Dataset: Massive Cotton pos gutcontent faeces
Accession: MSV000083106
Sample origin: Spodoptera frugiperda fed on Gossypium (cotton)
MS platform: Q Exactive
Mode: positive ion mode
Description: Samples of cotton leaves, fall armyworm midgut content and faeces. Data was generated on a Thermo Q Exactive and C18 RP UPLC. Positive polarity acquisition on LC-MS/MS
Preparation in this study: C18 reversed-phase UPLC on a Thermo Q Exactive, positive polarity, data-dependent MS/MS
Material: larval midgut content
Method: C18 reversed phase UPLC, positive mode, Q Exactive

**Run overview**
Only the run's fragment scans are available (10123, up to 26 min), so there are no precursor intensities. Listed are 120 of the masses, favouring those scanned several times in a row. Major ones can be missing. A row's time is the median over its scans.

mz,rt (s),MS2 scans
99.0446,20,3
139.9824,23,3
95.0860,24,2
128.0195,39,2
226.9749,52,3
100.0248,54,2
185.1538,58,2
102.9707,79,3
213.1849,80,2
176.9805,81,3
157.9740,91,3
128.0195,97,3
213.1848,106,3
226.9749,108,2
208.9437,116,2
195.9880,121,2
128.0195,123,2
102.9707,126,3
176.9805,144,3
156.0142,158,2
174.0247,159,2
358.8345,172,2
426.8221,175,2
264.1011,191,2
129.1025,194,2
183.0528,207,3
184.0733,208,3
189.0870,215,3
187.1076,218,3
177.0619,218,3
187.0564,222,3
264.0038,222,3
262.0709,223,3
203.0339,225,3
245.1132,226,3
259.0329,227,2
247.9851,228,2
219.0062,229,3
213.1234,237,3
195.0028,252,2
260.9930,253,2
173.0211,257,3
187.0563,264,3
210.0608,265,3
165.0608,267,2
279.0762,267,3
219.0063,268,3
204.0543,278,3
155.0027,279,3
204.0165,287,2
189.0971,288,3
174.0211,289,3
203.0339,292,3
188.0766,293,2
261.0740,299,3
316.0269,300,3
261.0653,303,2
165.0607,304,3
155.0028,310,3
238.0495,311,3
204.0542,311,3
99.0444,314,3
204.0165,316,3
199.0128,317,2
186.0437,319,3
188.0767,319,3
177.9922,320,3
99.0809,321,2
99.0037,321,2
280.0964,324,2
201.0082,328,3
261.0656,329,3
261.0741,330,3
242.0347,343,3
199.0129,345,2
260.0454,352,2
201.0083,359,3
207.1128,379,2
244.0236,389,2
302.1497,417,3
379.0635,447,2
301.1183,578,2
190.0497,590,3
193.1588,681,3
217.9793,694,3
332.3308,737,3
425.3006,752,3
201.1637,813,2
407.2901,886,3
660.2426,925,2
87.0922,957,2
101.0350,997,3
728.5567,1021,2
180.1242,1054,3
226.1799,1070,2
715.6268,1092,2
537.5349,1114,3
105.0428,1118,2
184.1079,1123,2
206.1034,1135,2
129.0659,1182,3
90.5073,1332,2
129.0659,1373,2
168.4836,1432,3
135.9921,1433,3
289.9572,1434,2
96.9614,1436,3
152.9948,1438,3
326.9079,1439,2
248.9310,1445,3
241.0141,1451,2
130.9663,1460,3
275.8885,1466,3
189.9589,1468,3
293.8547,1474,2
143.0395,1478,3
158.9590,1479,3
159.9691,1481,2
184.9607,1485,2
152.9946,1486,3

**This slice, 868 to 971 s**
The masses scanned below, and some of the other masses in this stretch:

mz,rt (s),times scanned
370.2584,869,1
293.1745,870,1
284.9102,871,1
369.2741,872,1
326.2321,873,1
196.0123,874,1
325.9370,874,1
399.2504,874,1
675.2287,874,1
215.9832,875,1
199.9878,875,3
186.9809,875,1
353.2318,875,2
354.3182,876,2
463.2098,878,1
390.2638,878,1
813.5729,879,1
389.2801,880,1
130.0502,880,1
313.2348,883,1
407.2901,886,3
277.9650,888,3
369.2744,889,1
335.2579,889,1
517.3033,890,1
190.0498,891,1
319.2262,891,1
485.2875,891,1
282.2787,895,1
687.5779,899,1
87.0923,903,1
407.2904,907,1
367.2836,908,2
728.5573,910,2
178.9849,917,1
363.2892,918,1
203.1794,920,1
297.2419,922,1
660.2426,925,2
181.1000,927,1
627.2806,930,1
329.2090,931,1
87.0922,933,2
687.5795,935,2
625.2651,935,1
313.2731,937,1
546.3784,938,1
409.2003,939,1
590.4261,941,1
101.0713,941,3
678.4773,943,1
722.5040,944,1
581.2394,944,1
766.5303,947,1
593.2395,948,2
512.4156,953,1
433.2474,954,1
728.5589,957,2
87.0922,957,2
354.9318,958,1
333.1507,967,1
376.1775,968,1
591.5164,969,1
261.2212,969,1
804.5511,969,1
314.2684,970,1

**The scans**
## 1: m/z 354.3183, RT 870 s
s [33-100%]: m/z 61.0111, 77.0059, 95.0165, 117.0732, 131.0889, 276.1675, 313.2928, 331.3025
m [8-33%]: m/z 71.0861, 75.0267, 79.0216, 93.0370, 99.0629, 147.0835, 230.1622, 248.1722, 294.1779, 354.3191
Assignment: Small ions: 71.0861 C5H11+. No confident formula. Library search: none.

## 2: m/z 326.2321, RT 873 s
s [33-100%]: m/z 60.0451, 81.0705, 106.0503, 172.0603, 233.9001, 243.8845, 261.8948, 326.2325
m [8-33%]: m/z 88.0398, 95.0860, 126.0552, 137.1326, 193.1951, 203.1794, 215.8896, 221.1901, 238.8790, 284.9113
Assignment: Ion C18H32NO4+, likely [M+H]+ of C18H31NO4; structure open. (p = 0.82).
Peak assignments: 60.0451 C2H6NO+; 81.0705 C6H9+; 88.0398 C3H6NO2+; 95.0860 C7H11+; 106.0503 C3H8NO3+; 126.0552 C6H8NO2+; 137.1326 C10H17+; 172.0603 C7H10NO4+; 193.1951 C14H25+; 203.1794 C15H23+; 221.1901 C15H25O+; 326.2325 C18H32NO4+ (precursor)

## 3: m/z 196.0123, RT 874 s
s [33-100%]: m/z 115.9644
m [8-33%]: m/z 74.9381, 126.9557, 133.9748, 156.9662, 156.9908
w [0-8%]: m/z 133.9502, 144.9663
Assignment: Reads as inorganic or metal-containing ion. (p = 0.80)

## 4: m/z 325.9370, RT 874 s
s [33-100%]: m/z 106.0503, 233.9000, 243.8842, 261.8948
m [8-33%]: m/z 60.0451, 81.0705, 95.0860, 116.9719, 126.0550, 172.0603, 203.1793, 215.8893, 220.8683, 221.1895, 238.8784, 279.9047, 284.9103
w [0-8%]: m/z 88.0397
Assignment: Reads as inorganic or metal-containing ion. A better scan would help confirm this. (p = 0.78)

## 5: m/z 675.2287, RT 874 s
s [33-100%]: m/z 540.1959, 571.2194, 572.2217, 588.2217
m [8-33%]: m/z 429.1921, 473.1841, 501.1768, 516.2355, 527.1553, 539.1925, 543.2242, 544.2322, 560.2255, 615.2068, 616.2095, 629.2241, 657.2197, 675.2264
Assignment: Mass differences fit H2O to 657.2197, CH2O2 to 629.2241. No confident formula. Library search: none.

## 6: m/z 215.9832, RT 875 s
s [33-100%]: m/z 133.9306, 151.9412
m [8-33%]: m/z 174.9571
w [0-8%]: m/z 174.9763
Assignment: Reads as inorganic or metal-containing ion. (p = 0.80)

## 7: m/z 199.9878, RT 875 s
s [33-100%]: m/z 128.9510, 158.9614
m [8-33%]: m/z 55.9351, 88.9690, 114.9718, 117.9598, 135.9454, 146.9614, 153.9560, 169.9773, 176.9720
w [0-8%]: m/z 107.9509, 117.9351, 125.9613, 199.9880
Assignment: Reads as inorganic or metal-containing ion. (p = 0.80)

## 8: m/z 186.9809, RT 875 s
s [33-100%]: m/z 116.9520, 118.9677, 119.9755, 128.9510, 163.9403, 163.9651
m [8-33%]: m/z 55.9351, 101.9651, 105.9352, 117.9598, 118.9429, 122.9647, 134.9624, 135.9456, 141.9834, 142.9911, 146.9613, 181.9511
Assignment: Reads as inorganic or metal-containing ion. (p = 0.80)

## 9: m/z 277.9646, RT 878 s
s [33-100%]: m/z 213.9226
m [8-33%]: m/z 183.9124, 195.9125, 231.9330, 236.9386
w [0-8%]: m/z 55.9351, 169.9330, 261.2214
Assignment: Reads as inorganic or metal-containing ion. (p = 0.80)

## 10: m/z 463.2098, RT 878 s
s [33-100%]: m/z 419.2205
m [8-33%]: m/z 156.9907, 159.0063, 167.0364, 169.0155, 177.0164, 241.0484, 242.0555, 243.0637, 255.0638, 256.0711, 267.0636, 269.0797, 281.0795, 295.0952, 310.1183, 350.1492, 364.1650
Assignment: Mass differences fit CO2 to 419.2205. No confident formula. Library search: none.

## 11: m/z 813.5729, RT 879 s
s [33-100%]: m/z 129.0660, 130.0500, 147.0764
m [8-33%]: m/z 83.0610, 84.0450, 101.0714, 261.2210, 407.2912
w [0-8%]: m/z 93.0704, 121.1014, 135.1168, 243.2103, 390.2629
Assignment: Likely the lipid FA 18:3 amide of glutamine (C23H38N2O4, [2M+H]+). This ion alone may not settle the call. (p = 0.83).
Peak assignments: 83.0610 C4H7N2+; 84.0450 C4H6NO+; 93.0704 C7H9+; 101.0714 C4H9N2O+; 121.1014 C9H13+; 129.0660 C5H9N2O2+; 130.0500 C5H8NO3+; 135.1168 C10H15+; 147.0764 C5H11N2O3+; 261.2210 C16H27N3+•; 407.2912 C23H39N2O4+

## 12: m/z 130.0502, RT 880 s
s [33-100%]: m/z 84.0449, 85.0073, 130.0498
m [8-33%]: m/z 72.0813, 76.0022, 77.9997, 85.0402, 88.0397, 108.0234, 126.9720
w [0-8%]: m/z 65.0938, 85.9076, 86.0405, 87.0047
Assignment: Tentatively Pyroglutamic acid, O=C1CCC(C(=O)O)N1 (C5H7NO3, [M+H]+). (p = 0.58). Class: Carboxylic acids and derivatives.
Peak assignments: 76.0022 CH2NO3+; 84.0449 C4H6NO+; 88.0397 C3H6NO2+; 130.0498 C5H8NO3+ (precursor)
Ranked candidates for C5H7NO3 [M+H]+: 0.58 Pyroglutamic acid, O=C1CCC(C(=O)O)N1; 0.42 none of these

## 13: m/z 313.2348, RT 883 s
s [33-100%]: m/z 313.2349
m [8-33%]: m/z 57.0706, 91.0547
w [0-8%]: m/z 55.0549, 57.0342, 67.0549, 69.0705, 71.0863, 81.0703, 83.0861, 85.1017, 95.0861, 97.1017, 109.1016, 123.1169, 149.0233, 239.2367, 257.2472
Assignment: [M+Na]+ of C16H34O4; a weak lead is 2-[2-(2-decoxyethoxy)ethoxy]ethanol, CCCCCCCCCCOCCOCCOCCO or something close to it. (p = 0.67). Class: Organooxygen compounds. This ion alone may not settle the call.
Peak assignments: 55.0549 C4H7+; 57.0342 C3H5O+; 57.0706 C4H9+; 67.0549 C5H7+; 69.0705 C5H9+; 71.0863 C5H11+; 81.0703 C6H9+; 83.0861 C6H11+; 85.1017 C6H13+; 91.0547 C7H7+; 95.0861 C7H11+; 97.1017 C7H13+; 109.1016 C8H13+; 123.1169 C9H15+; 313.2349 C16H34NaO4+ (precursor)

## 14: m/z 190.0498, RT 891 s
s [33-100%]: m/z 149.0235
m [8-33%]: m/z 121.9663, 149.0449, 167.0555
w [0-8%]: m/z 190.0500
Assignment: Tentative formulas, best first: C10H8NO3+, score 0.88. If right, neutral C10H7NO3, [M+H]+. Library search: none.

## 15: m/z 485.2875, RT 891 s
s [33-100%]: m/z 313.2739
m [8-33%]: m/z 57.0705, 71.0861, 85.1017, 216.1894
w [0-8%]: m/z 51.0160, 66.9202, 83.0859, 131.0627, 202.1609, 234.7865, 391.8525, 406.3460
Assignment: A weak lead: LPG 16:0, C22H45O9P, [M+H]+. (p = 0.59).
Peak assignments: 57.0705 C4H9+; 71.0861 C5H11+; 83.0859 C6H11+; 85.1017 C6H13+; 313.2739 C19H37O3+

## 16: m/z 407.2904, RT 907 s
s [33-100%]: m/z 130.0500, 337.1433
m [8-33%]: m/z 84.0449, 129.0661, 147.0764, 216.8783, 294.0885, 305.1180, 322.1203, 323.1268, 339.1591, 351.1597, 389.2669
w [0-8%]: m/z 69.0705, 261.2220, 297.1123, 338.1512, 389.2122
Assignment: Ion C23H39N2O4+, likely [M+H]+ of C23H38N2O4; structure open.

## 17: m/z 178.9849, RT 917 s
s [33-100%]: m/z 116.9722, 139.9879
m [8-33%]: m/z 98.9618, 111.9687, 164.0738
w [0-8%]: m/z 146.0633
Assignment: Reads as inorganic or metal-containing ion. (p = 0.80)

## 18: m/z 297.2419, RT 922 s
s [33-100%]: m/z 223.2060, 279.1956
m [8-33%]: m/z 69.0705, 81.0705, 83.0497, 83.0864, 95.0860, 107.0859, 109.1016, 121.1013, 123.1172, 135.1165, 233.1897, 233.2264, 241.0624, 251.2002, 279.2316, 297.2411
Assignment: The ion is C18H33O3+. (p = 1.00).
Peak assignments: 69.0705 C5H9+; 81.0705 C6H9+; 83.0497 C5H7O+; 83.0864 C6H11+; 95.0860 C7H11+; 107.0859 C8H11+; 109.1016 C8H13+; 121.1013 C9H13+; 123.1172 C9H15+; 135.1165 C10H15+; 223.2060 C15H27O+; 233.2264 C17H29+; 297.2411 C18H33O3+ (precursor)

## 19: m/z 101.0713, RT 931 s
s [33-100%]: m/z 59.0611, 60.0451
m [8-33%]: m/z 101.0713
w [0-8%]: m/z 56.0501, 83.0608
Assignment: Best ion formula, uncertain: C4H9N2O+. (p = 0.88).
Peak assignments: 56.0501 C3H6N+; 59.0611 C2H7N2+; 60.0451 C2H6NO+; 83.0608 C4H7N2+; 101.0713 C4H9N2O+ (precursor)

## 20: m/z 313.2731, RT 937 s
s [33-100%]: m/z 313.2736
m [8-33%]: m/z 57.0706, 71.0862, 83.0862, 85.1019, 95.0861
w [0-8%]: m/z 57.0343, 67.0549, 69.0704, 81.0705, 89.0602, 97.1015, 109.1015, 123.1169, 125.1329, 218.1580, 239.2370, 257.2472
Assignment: Likely the lipid MG 16:0 (C19H38O4, [M+H-H2O]+). (p = 0.83).
Peak assignments: 57.0343 C3H5O+; 57.0706 C4H9+; 67.0549 C5H7+; 69.0704 C5H9+; 71.0862 C5H11+; 81.0705 C6H9+; 83.0862 C6H11+; 85.1019 C6H13+; 95.0861 C7H11+; 97.1015 C7H13+; 109.1015 C8H13+; 123.1169 C9H15+; 125.1329 C9H17+; 239.2370 C16H31O+; 313.2736 C19H37O3+ (precursor)

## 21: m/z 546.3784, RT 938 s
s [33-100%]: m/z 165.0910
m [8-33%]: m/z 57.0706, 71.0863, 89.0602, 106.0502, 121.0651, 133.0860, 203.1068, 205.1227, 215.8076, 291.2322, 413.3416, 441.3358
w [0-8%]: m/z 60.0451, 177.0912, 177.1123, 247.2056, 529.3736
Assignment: Ion C32H52NO6+, likely [M+H]+ of C32H51NO6; structure open. (p = 0.86). Class: Prenol lipids.
Peak assignments: 57.0706 C4H9+; 60.0451 C2H6NO+; 71.0863 C5H11+; 106.0502 C3H8NO3+; 121.0651 C8H9O+; 165.0910 C10H13O2+; 177.0912 C11H13O2+; 203.1068 C13H15O2+; 205.1227 C13H17O2+; 247.2056 C17H27O+; 291.2322 C19H31O2+; 413.3416 C28H45O2+

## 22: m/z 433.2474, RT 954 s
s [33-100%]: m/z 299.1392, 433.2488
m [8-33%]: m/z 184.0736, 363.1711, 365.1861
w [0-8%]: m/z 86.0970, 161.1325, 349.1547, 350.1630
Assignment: Best ion formula, uncertain: C27H33N2O3+. (p = 0.51).
Peak assignments: 86.0970 C5H12N+; 161.1325 C12H17+; 299.1392 C17H19N2O3+; 349.1547 C21H21N2O3+; 363.1711 C22H23N2O3+; 365.1861 C22H25N2O3+; 433.2488 C27H33N2O3+ (precursor)

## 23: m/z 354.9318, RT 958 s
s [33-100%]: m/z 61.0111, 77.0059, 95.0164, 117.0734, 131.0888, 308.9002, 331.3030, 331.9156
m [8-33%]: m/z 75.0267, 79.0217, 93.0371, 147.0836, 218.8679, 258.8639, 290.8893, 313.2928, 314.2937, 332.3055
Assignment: No confident formula. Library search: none.

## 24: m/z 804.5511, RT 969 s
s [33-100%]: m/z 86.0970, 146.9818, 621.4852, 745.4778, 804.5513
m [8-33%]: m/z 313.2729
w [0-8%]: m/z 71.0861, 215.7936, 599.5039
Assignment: A weak lead: PC 36:4, C44H80NO8P, [M+Na]+. (p = 0.58).
Peak assignments: 71.0861 C5H11+; 86.0970 C5H12N+; 146.9818 C2H5NaO4P+; 745.4778 C41H71NaO8P+; 804.5513 C44H80NNaO8P+ (precursor)

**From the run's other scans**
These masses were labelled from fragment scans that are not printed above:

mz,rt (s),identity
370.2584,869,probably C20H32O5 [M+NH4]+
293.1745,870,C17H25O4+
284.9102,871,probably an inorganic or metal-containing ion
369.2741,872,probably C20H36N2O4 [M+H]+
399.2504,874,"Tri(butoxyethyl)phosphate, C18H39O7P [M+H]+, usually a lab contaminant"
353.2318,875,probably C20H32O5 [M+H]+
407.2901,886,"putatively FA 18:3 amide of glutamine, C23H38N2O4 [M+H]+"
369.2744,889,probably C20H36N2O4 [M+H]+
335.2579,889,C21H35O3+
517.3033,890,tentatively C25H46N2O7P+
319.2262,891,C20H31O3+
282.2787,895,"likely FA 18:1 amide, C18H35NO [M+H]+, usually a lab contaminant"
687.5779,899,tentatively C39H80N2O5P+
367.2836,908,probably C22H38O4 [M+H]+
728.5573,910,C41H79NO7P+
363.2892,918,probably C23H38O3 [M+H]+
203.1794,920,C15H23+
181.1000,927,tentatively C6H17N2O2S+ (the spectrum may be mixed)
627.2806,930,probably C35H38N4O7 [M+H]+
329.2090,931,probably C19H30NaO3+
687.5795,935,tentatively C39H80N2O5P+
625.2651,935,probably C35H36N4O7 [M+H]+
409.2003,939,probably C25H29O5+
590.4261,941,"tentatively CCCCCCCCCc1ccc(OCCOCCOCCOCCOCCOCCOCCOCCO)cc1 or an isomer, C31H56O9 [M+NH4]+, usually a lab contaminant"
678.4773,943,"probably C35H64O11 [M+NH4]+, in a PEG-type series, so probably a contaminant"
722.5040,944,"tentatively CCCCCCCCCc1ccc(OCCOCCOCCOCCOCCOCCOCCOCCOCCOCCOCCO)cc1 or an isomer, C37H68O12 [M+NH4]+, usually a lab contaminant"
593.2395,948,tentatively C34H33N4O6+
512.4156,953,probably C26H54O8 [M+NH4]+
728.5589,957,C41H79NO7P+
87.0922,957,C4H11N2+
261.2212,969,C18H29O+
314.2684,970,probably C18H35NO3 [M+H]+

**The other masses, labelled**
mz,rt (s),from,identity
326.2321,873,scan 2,probably C18H31NO4 [M+H]+
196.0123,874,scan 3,probably an inorganic or metal-containing ion
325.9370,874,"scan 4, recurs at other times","probably an inorganic or metal-containing ion (perhaps background, or a peak's tail)"
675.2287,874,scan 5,not assigned
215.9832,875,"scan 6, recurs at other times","probably an inorganic or metal-containing ion (perhaps background, or a peak's tail)"
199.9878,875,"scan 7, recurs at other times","probably an inorganic or metal-containing ion (perhaps background, or a peak's tail)"
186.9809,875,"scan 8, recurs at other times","probably an inorganic or metal-containing ion (perhaps background, or a peak's tail)"
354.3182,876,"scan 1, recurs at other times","not assigned (perhaps background, or a peak's tail)"
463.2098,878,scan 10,not assigned
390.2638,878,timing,probably [M+H-NH3]+ of the molecule that gives 813.5729 (likely FA 18:3 amide of glutamine)
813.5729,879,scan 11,"likely FA 18:3 amide of glutamine, C23H38N2O4 [2M+H]+"
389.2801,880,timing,probably [M+H-H2O]+ of the molecule that gives 813.5729 (likely FA 18:3 amide of glutamine)
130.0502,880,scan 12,"tentatively Pyroglutamic acid, C5H7NO3 [M+H]+"
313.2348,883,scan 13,"tentatively 2-[2-(2-decoxyethoxy)ethoxy]ethanol or an isomer, C16H34O4 [M+Na]+, usually a lab contaminant"
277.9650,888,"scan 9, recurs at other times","probably an inorganic or metal-containing ion (perhaps background, or a peak's tail)"
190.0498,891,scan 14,not assigned
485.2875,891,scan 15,"tentatively LPG 16:0, C22H45O9P [M+H]+"
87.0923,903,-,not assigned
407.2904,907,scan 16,probably C23H38N2O4 [M+H]+
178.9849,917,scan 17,probably an inorganic or metal-containing ion
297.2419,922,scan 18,C18H33O3+
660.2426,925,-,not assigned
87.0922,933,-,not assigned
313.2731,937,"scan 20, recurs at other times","likely MG 16:0, C19H38O4 [M+H-H2O]+ (perhaps background, or a peak's tail)"
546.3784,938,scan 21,probably C32H51NO6 [M+H]+
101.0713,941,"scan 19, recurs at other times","tentatively C4H9N2O+ (perhaps background, or a peak's tail)"
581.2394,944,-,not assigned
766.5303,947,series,"probably an ethoxylated polymer, in a series 44.026 Da apart in neutral mass"
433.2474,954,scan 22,tentatively C27H33N2O3+
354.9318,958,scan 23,not assigned
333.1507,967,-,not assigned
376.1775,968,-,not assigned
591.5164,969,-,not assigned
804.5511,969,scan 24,"tentatively PC 36:4, C44H80NO8P [M+Na]+"

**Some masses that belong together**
- At 879 s, 3 masses probably come from one molecule, likely FA 18:3 amide of glutamine (C23H38N2O4): 813.5729 [2M+H]+, 389.2801 [M+H-H2O]+ and 390.2638 [M+H-NH3]+.